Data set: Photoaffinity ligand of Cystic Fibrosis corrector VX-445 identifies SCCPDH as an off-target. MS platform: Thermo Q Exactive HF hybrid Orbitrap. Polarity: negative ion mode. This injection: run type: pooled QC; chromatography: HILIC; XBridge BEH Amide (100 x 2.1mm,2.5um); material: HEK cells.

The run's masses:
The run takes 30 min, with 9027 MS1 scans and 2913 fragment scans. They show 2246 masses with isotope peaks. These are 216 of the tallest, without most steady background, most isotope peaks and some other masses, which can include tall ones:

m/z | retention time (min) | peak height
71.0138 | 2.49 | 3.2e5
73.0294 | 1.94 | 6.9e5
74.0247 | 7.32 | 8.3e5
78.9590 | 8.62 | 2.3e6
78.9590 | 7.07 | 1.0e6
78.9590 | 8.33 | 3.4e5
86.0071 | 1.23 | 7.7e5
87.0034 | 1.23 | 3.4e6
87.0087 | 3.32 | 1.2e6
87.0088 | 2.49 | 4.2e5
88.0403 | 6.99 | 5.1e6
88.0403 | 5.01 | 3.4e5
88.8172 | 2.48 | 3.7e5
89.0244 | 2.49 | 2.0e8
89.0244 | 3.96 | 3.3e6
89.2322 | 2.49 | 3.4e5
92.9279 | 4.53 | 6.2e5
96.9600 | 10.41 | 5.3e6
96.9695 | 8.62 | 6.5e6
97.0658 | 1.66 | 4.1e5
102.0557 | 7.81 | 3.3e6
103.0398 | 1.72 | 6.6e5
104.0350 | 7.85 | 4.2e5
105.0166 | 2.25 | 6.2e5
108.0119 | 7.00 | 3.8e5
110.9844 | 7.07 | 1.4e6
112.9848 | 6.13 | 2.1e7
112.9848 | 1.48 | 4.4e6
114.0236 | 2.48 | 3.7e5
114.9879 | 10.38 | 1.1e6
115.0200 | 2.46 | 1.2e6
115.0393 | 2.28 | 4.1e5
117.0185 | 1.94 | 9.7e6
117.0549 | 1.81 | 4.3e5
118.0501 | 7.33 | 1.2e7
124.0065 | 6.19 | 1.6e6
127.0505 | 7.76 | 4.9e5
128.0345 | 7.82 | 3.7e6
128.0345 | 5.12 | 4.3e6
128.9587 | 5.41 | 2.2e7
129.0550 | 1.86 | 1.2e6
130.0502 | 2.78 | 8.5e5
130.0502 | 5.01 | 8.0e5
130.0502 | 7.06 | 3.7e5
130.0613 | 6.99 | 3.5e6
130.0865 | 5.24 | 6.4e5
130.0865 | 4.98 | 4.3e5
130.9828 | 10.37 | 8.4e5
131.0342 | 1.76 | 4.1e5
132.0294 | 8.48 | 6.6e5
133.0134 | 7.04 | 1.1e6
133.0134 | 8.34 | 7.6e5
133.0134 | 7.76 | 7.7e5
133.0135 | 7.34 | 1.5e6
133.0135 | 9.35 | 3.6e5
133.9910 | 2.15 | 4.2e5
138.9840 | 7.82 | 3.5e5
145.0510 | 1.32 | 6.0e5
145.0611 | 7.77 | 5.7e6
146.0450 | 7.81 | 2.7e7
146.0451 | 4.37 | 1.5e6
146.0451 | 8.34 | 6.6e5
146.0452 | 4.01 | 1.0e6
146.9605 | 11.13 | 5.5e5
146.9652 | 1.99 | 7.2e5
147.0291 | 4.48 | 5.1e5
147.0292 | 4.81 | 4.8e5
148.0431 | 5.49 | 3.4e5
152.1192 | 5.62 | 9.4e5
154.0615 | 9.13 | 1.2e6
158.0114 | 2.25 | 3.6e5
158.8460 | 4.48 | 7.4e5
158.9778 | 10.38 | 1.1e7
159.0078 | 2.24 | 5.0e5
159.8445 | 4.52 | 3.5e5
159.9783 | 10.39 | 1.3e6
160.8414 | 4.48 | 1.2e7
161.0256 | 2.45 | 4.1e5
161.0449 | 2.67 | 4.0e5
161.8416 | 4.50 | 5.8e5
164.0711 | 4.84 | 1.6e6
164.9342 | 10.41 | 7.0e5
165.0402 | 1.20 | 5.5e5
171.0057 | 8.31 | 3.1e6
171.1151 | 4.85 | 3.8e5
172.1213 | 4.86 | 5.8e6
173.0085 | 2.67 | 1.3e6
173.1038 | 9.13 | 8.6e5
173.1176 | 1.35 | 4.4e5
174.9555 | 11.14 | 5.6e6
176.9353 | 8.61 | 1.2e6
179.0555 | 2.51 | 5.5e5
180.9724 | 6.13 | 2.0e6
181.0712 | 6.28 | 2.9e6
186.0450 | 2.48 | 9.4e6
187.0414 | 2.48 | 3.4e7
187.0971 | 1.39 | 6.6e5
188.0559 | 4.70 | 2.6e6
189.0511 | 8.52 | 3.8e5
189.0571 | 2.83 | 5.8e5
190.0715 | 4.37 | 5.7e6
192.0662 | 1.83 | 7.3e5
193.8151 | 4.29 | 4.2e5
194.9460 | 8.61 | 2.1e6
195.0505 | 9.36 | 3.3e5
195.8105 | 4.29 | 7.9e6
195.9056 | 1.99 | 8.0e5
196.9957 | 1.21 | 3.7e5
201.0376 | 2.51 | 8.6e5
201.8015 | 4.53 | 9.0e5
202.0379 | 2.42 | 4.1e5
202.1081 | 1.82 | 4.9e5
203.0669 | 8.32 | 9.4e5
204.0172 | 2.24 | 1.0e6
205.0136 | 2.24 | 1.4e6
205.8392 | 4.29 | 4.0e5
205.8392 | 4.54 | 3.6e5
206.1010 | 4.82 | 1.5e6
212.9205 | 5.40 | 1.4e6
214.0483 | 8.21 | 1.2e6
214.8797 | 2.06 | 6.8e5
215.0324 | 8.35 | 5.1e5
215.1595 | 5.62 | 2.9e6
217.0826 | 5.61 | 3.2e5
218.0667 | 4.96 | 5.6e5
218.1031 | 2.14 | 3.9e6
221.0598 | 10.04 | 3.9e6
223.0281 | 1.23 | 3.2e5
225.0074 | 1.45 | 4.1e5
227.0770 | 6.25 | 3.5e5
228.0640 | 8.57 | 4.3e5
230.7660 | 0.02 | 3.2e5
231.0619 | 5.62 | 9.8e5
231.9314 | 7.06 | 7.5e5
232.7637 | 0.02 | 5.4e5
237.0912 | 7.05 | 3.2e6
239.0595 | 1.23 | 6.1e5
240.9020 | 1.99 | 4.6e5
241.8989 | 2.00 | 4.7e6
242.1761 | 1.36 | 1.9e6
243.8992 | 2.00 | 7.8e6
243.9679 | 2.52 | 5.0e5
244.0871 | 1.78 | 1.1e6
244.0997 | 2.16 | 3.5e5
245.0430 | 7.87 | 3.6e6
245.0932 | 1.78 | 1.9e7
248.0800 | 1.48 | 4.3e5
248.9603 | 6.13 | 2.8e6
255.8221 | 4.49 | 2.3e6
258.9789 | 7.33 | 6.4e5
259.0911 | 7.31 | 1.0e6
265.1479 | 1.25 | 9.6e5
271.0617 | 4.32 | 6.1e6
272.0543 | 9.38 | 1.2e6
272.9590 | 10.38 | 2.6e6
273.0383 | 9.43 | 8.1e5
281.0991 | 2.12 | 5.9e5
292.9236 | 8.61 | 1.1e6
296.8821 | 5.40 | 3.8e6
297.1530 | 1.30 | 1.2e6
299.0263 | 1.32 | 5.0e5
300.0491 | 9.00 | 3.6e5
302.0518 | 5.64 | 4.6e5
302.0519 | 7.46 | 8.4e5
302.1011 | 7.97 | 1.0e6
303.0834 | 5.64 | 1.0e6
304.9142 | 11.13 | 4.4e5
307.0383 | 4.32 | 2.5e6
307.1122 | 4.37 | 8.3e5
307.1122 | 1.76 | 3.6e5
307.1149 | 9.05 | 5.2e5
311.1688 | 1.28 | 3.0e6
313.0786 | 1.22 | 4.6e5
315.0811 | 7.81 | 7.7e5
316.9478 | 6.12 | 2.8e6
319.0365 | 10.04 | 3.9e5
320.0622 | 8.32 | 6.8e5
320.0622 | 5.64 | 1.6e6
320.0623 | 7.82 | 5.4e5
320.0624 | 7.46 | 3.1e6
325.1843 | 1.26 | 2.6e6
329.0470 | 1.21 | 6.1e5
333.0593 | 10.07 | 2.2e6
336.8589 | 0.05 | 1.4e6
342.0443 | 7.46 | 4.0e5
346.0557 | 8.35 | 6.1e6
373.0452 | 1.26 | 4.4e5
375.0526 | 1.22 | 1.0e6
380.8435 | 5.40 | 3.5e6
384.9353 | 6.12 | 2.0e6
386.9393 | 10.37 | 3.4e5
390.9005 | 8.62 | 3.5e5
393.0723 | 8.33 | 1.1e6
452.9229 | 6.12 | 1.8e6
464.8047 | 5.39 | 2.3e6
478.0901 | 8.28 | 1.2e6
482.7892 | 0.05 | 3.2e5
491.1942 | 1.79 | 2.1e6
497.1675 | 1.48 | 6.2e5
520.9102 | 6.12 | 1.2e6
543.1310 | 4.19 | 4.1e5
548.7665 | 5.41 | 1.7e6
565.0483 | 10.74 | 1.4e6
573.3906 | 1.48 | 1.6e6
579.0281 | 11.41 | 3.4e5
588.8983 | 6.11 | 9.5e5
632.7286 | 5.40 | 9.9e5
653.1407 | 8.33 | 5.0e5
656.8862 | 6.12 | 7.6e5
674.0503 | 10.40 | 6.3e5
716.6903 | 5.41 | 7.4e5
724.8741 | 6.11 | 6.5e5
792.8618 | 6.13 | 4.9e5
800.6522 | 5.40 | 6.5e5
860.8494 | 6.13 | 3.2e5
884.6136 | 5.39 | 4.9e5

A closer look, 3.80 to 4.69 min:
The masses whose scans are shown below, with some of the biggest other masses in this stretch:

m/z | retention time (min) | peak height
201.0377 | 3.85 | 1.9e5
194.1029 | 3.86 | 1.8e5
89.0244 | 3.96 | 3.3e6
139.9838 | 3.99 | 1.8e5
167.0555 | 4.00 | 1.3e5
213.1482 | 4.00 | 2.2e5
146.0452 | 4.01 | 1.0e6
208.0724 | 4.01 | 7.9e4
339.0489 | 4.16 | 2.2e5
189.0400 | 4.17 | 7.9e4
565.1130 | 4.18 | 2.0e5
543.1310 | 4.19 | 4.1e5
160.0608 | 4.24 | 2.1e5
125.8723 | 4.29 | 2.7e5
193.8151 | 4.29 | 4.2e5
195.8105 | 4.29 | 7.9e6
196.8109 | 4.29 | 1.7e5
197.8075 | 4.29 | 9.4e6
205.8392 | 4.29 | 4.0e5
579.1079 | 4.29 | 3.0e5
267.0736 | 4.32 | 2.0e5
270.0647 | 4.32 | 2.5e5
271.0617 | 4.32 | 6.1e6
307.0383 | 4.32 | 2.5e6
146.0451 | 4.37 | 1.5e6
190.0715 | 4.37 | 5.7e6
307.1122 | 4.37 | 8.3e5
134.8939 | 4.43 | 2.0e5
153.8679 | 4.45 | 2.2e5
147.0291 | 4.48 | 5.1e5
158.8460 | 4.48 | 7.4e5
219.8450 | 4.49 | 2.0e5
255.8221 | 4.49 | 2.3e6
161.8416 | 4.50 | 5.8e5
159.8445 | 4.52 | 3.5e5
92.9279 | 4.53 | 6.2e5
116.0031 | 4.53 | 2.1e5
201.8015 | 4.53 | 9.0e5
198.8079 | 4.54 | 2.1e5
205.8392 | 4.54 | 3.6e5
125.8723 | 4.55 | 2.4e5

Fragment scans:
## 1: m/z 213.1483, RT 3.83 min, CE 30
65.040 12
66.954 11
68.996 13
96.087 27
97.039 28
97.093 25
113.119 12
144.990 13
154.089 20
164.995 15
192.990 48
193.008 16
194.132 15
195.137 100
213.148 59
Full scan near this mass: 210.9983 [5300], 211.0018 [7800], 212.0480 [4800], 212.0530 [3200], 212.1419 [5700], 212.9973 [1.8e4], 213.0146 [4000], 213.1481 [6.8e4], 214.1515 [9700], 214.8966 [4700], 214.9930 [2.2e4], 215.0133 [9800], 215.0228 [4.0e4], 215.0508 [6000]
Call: Losses from the precursor: H2O to 195.137. Formula: undetermined. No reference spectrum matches.

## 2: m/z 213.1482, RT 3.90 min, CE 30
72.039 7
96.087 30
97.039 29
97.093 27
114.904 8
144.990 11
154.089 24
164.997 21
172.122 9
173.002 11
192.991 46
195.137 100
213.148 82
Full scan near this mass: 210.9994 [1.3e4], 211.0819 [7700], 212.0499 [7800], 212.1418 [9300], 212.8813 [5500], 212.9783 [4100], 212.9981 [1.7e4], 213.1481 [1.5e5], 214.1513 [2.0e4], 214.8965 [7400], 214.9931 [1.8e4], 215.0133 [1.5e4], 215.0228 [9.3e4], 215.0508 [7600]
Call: Losses from the precursor: H2O to 195.137. Formula: undetermined. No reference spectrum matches.

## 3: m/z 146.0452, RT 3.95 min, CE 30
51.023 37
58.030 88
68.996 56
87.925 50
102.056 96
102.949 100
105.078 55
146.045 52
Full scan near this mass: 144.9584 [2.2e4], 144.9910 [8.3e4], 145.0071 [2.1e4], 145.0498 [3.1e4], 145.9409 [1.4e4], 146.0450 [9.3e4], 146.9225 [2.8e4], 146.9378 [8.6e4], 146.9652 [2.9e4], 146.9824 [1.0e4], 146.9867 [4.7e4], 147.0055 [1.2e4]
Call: Ion formula C5H8NO4-; adduct and structure open.

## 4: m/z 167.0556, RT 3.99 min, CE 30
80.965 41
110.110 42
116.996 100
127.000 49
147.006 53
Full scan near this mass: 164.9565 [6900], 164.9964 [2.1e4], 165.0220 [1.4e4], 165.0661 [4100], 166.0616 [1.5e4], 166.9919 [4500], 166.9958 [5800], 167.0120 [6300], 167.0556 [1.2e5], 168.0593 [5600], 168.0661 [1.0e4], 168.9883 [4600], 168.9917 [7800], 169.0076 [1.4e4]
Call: Ion formula probably C5H11O6-. Much of the strong signal is not assigned to this ion.

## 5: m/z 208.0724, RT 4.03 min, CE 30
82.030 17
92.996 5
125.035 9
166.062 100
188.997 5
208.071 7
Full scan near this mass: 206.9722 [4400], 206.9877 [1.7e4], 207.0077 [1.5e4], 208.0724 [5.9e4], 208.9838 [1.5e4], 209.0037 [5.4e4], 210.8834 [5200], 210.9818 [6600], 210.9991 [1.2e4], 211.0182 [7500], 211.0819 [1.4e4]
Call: Ion C9H10N3O3-, likely [M-H]- of C9H11N3O3; structure open.
Peak assignments:
  m/z 208.071 precursor
  m/z 166.062 C7H8N3O2- loss of C2H2O
  m/z 125.035 C5H5N2O2- loss of C4H5NO
  m/z 82.030 C4H4NO-

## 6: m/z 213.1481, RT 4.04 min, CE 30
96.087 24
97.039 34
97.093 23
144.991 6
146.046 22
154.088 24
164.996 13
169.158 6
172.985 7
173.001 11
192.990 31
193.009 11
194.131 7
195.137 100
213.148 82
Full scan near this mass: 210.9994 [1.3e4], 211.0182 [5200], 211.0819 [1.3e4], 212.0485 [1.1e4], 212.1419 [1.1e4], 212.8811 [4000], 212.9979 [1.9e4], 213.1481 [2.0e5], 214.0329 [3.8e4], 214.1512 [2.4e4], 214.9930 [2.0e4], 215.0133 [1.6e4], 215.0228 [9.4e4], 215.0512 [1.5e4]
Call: Losses from the precursor: H2O to 195.137. Formula: undetermined. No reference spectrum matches.

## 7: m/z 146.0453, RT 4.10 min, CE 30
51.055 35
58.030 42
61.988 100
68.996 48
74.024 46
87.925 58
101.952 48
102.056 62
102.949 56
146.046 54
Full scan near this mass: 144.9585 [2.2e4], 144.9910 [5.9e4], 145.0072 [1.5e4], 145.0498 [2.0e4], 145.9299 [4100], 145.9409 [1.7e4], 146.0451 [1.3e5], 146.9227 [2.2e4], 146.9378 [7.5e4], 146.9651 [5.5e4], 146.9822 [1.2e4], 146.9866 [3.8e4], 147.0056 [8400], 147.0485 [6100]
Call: Ion formula C5H8NO4-; adduct and structure open. This scan alone may not settle the call.
Peak assignments:
  m/z 146.046 precursor
  m/z 102.056 C4H8NO2- loss of CO2
  m/z 74.024 C2H4NO2- loss of C3H4O2
  m/z 58.030 C2H4NO- loss of C3H4O3

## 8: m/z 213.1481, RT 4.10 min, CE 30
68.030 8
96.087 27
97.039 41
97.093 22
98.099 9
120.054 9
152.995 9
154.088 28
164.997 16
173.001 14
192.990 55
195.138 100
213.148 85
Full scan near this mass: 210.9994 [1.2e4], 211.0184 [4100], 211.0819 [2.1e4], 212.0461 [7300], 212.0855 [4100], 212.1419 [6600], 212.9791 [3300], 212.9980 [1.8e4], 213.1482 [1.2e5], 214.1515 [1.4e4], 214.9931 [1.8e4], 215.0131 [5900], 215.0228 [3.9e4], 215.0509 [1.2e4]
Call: Losses from the precursor: H2O to 195.138. Formula: undetermined. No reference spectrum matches.

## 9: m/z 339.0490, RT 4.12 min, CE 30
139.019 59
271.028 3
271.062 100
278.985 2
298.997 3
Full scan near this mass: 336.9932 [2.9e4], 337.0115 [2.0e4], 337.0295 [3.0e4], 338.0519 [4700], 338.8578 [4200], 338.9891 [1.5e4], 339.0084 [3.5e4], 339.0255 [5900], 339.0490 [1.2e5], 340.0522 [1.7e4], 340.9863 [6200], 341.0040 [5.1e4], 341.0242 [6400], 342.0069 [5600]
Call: Tentative formulas, best first: C18H11O7- 0.38. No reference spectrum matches.

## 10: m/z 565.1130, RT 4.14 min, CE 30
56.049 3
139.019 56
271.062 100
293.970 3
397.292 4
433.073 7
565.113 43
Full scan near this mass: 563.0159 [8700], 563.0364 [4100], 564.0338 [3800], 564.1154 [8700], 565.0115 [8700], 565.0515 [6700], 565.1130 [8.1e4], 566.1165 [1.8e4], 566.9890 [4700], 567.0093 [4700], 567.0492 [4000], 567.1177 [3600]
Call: Tentative formulas, best first: C32H21O10- 0.50; C24H25N2O12S- 0.16. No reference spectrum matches.

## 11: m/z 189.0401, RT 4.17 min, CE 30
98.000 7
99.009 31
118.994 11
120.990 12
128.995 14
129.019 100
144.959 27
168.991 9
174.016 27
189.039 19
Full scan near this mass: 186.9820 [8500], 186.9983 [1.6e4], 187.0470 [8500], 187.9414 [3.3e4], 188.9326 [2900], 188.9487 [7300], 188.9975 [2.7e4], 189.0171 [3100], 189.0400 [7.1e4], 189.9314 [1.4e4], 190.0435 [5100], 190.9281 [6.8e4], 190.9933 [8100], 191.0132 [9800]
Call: Ion formula C7H9O6-; adduct and structure open.
Peak assignments:
  m/z 189.039 precursor
  m/z 129.019 C5H5O4- loss of C2H4O2
  m/z 99.009 C4H3O3- loss of C3H6O3

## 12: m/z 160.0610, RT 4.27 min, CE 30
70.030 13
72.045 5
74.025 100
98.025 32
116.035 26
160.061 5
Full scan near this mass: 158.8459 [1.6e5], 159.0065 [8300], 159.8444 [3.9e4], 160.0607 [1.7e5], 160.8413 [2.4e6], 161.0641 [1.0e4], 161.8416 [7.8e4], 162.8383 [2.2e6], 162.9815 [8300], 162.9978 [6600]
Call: [M-H]- of C6H11NO4; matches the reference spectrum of CC(O)=NC(C(=O)O)C(C)O.
Peak assignments:
  m/z 160.061 precursor
  m/z 116.035 C4H6NO3- loss of C2H4O
  m/z 98.025 C4H4NO2- loss of C2H6O2
  m/z 74.025 C2H4NO2- glycinate
  m/z 72.045 C3H6NO- loss of C3H4O3
  m/z 70.030 C3H4NO- loss of C3H6O3

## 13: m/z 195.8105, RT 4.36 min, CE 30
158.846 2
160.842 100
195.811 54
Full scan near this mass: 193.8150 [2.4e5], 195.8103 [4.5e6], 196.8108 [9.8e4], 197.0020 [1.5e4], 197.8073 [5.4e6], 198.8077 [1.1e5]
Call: Likely inorganic or metal-containing ion.

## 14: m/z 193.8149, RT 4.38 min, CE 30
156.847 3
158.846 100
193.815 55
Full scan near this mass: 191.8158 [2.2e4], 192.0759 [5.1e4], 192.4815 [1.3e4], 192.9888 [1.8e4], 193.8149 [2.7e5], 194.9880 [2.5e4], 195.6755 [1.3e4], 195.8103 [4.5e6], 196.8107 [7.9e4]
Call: Likely inorganic or metal-containing ion. This scan alone may not settle the call.

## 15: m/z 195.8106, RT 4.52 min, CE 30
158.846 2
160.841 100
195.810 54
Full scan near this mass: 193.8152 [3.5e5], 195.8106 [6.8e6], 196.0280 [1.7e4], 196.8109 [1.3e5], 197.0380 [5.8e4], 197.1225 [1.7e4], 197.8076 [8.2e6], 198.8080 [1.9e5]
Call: Likely inorganic or metal-containing ion.

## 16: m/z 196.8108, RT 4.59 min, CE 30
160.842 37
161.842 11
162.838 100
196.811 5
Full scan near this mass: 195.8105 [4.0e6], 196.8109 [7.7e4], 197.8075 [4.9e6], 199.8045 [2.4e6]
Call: Likely inorganic or metal-containing ion.

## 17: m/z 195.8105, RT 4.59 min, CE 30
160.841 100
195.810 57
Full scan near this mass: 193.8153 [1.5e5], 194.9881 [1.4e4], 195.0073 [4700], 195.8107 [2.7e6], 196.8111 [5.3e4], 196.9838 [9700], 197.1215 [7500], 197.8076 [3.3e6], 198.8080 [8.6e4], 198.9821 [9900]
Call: Likely inorganic or metal-containing ion.

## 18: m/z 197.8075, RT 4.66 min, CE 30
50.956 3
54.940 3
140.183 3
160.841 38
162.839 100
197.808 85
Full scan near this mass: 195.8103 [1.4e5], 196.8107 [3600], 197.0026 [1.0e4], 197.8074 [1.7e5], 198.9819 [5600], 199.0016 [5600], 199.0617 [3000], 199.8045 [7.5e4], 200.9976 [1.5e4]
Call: Likely inorganic or metal-containing ion.

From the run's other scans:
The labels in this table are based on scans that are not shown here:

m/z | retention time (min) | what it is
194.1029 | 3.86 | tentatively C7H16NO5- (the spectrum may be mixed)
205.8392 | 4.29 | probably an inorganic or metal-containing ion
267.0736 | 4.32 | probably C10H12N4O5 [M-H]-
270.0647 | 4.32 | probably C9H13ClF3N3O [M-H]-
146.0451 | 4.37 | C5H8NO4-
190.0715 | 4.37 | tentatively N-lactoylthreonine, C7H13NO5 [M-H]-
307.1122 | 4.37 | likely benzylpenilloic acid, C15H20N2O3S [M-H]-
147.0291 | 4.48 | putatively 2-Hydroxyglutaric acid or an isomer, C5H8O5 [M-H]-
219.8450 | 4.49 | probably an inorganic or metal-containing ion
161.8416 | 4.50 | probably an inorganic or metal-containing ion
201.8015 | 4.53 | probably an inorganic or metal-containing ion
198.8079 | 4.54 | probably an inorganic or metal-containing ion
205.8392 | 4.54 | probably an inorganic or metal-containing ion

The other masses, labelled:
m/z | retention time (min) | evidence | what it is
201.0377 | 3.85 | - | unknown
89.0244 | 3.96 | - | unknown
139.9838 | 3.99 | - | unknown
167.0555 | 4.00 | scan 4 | tentatively C5H11O6- (the spectrum may be mixed)
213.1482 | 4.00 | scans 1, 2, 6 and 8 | unknown
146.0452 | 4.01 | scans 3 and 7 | probably C5H8NO4-
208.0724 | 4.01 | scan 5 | probably C9H11N3O3 [M-H]-
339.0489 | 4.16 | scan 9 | unknown
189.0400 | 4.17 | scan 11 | C7H9O6-
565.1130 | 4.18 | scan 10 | unknown
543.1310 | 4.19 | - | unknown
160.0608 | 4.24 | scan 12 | putatively CC(O)=NC(C(=O)O)C(C)O, C6H11NO4 [M-H]-
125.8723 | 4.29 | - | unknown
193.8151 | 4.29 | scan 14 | probably an inorganic or metal-containing ion
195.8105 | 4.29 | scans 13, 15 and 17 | probably an inorganic or metal-containing ion
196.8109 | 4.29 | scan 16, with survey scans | probably an isotope peak of 195.8105
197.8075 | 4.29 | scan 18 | probably an inorganic or metal-containing ion
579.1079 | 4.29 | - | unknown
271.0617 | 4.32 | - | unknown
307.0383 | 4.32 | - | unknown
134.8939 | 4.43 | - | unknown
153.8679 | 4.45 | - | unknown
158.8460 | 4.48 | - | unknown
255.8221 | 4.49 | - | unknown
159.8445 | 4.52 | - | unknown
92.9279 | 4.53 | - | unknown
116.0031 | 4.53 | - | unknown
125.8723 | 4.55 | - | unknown